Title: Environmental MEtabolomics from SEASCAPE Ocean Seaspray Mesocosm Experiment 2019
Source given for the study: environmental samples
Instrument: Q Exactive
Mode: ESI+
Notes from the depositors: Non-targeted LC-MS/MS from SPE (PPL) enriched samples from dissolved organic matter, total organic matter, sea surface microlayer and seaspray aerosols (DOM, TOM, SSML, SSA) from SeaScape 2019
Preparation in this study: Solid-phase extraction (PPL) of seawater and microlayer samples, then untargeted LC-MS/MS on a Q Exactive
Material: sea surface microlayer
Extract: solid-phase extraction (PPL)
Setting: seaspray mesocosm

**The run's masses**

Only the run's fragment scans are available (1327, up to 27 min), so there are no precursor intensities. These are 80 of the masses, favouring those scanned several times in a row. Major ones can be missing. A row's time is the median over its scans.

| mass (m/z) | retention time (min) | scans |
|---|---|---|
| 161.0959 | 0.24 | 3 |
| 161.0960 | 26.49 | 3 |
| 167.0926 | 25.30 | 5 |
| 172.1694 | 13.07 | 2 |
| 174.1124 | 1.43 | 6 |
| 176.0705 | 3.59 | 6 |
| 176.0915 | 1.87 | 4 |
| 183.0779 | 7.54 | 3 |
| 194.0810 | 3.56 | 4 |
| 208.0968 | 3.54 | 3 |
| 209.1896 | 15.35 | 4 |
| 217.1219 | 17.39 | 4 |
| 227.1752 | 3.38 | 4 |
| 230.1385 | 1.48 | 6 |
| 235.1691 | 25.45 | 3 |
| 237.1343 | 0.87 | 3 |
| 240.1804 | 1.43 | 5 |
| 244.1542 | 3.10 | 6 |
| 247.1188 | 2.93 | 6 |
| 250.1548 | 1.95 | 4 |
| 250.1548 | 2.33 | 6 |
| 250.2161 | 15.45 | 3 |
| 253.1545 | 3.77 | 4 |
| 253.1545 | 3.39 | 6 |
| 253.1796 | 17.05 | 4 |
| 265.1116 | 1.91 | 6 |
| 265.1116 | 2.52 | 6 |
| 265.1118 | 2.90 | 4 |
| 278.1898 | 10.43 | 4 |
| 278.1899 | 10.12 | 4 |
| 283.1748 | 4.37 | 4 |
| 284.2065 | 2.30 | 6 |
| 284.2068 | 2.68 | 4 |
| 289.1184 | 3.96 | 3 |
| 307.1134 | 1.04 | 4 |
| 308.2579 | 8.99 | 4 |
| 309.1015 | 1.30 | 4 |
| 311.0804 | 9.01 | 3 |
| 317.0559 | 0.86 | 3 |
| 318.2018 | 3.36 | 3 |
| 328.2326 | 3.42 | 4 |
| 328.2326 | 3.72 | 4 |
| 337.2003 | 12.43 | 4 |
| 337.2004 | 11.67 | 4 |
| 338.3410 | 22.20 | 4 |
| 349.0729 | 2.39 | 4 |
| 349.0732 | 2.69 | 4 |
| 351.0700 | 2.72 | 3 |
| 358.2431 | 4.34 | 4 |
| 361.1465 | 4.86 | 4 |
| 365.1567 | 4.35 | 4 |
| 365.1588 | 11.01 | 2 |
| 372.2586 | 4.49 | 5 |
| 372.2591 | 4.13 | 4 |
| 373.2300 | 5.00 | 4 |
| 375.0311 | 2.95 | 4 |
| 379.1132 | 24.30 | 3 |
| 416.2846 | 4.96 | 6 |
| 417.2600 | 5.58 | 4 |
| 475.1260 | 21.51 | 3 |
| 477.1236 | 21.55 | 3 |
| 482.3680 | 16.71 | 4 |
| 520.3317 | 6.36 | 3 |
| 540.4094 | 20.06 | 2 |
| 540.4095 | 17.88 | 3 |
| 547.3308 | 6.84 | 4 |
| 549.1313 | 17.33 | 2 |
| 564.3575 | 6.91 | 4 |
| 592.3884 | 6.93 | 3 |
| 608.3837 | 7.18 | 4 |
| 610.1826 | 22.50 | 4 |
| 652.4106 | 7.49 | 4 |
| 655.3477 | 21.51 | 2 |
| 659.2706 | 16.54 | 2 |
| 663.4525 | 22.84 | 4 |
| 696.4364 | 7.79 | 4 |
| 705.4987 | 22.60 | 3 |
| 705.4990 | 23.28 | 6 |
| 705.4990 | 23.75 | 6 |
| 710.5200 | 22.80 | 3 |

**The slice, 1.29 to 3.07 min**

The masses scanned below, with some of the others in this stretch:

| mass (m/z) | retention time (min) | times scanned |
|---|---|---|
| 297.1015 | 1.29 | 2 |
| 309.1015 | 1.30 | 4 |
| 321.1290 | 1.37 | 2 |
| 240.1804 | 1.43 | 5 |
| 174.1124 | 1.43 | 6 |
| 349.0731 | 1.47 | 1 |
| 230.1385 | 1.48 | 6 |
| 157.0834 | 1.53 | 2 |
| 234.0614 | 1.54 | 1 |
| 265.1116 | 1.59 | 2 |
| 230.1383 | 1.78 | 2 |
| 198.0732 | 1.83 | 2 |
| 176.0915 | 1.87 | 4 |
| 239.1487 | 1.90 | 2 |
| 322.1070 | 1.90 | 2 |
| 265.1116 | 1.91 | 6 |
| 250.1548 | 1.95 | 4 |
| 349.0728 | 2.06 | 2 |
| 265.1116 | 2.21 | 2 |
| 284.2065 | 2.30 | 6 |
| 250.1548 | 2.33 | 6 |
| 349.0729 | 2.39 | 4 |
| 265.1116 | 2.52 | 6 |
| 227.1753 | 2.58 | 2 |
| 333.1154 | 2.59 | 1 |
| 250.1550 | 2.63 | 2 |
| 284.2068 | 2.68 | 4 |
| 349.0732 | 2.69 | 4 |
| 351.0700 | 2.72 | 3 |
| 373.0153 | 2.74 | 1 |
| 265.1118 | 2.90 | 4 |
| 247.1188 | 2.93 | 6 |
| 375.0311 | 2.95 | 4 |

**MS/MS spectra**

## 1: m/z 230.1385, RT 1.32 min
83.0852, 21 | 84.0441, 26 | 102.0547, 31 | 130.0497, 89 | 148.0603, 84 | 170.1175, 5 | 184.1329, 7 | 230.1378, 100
[M+H]+ of C11H19NO4; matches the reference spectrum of O=C(O)CCC(NC1CCCCC1)C(=O)O.
Peak assignments:
  230.1378: C11H20NO4+ (precursor)
  184.1329: C10H18NO2+ (loss of CH2O2)
  148.0603: C5H10NO4+ (*NC(CCC(=O)O)C(=O)O)
  130.0497: C5H8NO3+
  102.0547: C4H8NO2+
  84.0441: C4H6NO+
  83.0852: C6H11+ (*C1CCCCC1)

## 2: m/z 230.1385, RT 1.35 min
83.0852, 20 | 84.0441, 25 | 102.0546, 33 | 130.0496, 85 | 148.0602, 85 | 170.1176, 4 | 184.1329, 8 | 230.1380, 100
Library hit: C1(NC(CCC(=O)O)C(=O)O)CCCCC1; C11H19NO4; [M+H]+.
Peak assignments:
  230.1380: C11H20NO4+ (precursor)
  184.1329: C10H18NO2+ (loss of CH2O2)
  148.0602: C5H10NO4+ (*NC(CCC(=O)O)C(=O)O)
  130.0496: C5H8NO3+
  102.0546: C4H8NO2+
  84.0441: C4H6NO+
  83.0852: C6H11+ (*C1CCCCC1)

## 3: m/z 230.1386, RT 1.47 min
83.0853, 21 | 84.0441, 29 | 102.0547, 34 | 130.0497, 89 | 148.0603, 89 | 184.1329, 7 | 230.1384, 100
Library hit: O=C(O)CCC(NC1CCCCC1)C(=O)O; C11H19NO4; [M+H]+. Stereochemistry is not determined.
Peak assignments:
  230.1384: C11H20NO4+ (precursor)
  184.1329: C10H18NO2+ (loss of CH2O2)
  148.0603: C5H10NO4+ (*NC(CCC(=O)O)C(=O)O)
  130.0497: C5H8NO3+
  102.0547: C4H8NO2+
  84.0441: C4H6NO+
  83.0853: C6H11+ (*C1CCCCC1)

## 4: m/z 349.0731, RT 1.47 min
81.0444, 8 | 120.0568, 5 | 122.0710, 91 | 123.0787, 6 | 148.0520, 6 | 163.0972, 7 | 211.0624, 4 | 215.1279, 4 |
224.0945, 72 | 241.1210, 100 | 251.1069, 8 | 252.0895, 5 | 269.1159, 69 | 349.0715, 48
Mass differences fit SO3 to 269.1159. By mass alone: 163.0972 C8H11N4+, 122.0710 C6H8N3+, 81.0444 C4H5N2+.

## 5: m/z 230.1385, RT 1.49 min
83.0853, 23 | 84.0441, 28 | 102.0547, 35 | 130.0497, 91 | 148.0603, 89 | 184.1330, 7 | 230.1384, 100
Level 2: C11H19NO4 | [M+H]+ | C1CCCC(NC(CCC(=O)O)C(=O)O)C1.
Peak assignments:
  230.1384: C11H20NO4+ (precursor)
  184.1330: C10H18NO2+ (loss of CH2O2)
  148.0603: C5H10NO4+ (*NC(CCC(=O)O)C(=O)O)
  130.0497: C5H8NO3+
  102.0547: C4H8NO2+
  84.0441: C4H6NO+
  83.0853: C6H11+ (*C1CCCCC1)

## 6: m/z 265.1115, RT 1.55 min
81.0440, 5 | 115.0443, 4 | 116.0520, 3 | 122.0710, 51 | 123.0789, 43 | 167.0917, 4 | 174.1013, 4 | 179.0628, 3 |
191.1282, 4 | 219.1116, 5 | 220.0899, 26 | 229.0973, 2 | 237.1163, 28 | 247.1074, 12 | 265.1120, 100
Composition C12H17N4OS+; not identified further.
Peak assignments:
  265.1120: C12H17N4OS+ (precursor)
  237.1163: C11H17N4S+ (loss of CO)
  220.0899: C11H14N3S+ (loss of CH3NO)
  191.1282: C10H15N4+ (loss of C2H2OS)
  179.0628: C9H11N2S+ (loss of C3H6N2O)
  174.1013: C10H12N3+ (loss of C2H5NOS)
  167.0917: C7H11N4O+ (loss of C5H6S)
  123.0789: C6H9N3+•
  122.0710: C6H8N3+
  116.0520: C5H10NS+
  81.0440: C4H5N2+

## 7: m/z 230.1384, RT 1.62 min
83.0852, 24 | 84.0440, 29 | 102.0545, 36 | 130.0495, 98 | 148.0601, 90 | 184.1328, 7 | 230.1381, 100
Level 2: C11H19NO4 | [M+H]+ | O=C(O)CCC(NC1CCCCC1)C(=O)O.
Peak assignments:
  230.1381: C11H20NO4+ (precursor)
  184.1328: C10H18NO2+ (loss of CH2O2)
  148.0601: C5H10NO4+ (*NC(CCC(=O)O)C(=O)O)
  130.0495: C5H8NO3+
  102.0545: C4H8NO2+
  84.0440: C4H6NO+
  83.0852: C6H11+ (*C1CCCCC1)

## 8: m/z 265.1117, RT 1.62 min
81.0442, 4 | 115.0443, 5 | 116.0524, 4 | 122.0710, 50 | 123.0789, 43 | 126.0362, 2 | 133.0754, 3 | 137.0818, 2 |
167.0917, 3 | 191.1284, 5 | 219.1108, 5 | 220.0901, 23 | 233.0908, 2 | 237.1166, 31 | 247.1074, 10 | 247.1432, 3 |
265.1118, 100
Composition C12H17N4OS+; not identified further.
Peak assignments:
  265.1118: C12H17N4OS+ (precursor)
  237.1166: C11H17N4S+ (loss of CO)
  220.0901: C11H14N3S+ (loss of CH3NO)
  191.1284: C10H15N4+ (loss of C2H2OS)
  167.0917: C7H11N4O+ (loss of C5H6S)
  137.0818: C6H9N4+
  133.0754: C8H9N2+
  126.0362: C6H8NS+
  123.0789: C6H9N3+•
  122.0710: C6H8N3+
  116.0524: C5H10NS+
  81.0442: C4H5N2+

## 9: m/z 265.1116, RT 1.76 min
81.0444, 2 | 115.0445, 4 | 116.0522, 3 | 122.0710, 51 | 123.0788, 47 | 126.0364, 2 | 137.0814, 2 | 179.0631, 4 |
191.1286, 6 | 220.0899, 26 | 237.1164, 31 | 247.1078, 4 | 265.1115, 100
Composition C12H17N4OS+; not identified further.
Peak assignments:
  265.1115: C12H17N4OS+ (precursor)
  237.1164: C11H17N4S+ (loss of CO)
  220.0899: C11H14N3S+ (loss of CH3NO)
  191.1286: C10H15N4+ (loss of C2H2OS)
  179.0631: C9H11N2S+ (loss of C3H6N2O)
  137.0814: C6H9N4+
  126.0364: C6H8NS+
  123.0788: C6H9N3+•
  122.0710: C6H8N3+
  116.0522: C5H10NS+
  81.0444: C4H5N2+

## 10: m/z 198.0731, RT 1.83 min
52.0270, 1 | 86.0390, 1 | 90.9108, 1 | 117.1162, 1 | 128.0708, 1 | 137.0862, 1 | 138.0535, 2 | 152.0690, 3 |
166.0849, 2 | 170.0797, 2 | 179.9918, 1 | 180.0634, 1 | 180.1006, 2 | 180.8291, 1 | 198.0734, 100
Composition C7H13NNaO4+; not identified further. This ion alone may not settle the call.

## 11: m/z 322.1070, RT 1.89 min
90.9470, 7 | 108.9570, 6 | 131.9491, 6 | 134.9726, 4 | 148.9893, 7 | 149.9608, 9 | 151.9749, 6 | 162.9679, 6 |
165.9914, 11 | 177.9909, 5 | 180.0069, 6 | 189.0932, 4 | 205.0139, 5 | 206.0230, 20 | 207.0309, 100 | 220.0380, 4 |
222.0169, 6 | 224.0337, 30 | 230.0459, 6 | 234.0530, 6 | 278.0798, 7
Likely iron adduct ion: FeC12H26O6+.

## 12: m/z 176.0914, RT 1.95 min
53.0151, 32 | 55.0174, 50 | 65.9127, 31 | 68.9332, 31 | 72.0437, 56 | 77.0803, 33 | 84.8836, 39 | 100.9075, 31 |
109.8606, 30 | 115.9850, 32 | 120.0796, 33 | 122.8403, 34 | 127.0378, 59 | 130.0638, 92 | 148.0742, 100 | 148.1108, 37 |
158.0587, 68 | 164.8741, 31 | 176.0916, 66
Ion formula probably C7H14NO4+.

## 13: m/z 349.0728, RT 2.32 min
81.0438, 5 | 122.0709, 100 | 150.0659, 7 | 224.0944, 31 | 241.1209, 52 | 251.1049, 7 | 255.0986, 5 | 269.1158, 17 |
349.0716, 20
Mass differences fit SO3 to 269.1158. By mass alone: 122.0709 C6H8N3+.

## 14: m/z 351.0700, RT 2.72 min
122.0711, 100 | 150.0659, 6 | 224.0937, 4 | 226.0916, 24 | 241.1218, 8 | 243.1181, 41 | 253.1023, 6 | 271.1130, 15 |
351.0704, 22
Mass differences fit SO3 to 271.1130. By mass alone: 122.0711 C6H8N3+.

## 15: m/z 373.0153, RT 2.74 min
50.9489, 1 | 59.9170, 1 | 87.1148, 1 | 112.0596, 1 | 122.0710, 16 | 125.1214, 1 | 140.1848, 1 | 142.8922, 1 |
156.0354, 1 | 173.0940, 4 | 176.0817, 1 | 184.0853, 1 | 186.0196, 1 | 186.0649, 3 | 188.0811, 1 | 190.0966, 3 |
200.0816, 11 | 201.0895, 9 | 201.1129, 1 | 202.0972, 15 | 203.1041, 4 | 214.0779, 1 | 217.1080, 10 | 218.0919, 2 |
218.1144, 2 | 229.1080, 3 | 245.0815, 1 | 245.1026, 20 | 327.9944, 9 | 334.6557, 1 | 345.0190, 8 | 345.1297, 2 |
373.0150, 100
Mass differences fit CO to 345.0190, CH3NO to 327.9944. By mass alone: 122.0710 C6H8N3+.

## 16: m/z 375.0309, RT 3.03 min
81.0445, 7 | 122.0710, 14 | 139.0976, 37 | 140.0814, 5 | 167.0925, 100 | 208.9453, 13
Formula candidates: C9H13N4NaO9P+, score 0.53; C16H12ClN4O3S+, score 0.14. The first would be C9H13N4O9P as [M+Na]+. Assuming C9H13N4NaO9P+: fragments: 208.9453 C2H3NaO8P+, 167.0925 C7H11N4O+, 140.0814 C6H10N3O+, 139.0976 C6H11N4+, 122.0710 C6H8N3+, 81.0445 C4H5N2+.

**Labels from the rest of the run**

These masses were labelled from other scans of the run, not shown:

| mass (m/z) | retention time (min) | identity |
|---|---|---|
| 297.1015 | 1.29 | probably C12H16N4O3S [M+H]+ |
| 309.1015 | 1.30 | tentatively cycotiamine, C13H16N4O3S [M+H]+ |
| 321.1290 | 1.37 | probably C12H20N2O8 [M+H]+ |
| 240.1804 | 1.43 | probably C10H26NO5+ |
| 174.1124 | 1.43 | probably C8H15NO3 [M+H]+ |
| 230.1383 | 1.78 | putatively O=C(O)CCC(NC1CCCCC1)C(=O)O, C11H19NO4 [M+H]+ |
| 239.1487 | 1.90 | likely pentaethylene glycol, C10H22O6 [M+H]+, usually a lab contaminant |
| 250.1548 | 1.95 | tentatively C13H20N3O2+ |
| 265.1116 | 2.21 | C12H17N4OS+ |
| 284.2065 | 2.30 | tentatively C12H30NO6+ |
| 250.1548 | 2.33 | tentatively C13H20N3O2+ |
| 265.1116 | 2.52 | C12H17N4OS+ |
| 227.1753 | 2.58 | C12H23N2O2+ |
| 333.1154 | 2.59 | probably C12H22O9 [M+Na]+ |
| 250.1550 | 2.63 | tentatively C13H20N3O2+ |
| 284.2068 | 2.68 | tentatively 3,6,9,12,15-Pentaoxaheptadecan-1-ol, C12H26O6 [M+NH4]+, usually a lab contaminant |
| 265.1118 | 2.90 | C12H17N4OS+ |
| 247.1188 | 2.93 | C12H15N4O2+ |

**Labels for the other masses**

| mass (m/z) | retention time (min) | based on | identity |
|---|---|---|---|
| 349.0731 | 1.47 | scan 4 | unassigned |
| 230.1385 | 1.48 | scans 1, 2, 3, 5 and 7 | putatively O=C(O)CCC(NC1CCCCC1)C(=O)O, C11H19NO4 [M+H]+ |
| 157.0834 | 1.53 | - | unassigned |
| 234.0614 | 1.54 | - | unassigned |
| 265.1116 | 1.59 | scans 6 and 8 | C12H17N4OS+ |
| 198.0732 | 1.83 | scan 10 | probably C7H13NNaO4+ |
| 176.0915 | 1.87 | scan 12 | tentatively C7H14NO4+ |
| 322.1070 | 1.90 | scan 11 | probably an iron adduct ion |
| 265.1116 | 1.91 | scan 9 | C12H17N4OS+ |
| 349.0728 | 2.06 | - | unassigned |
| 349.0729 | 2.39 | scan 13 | unassigned |
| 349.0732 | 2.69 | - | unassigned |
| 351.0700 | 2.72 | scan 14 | unassigned |
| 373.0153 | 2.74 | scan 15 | unassigned |
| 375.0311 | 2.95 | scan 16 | unassigned |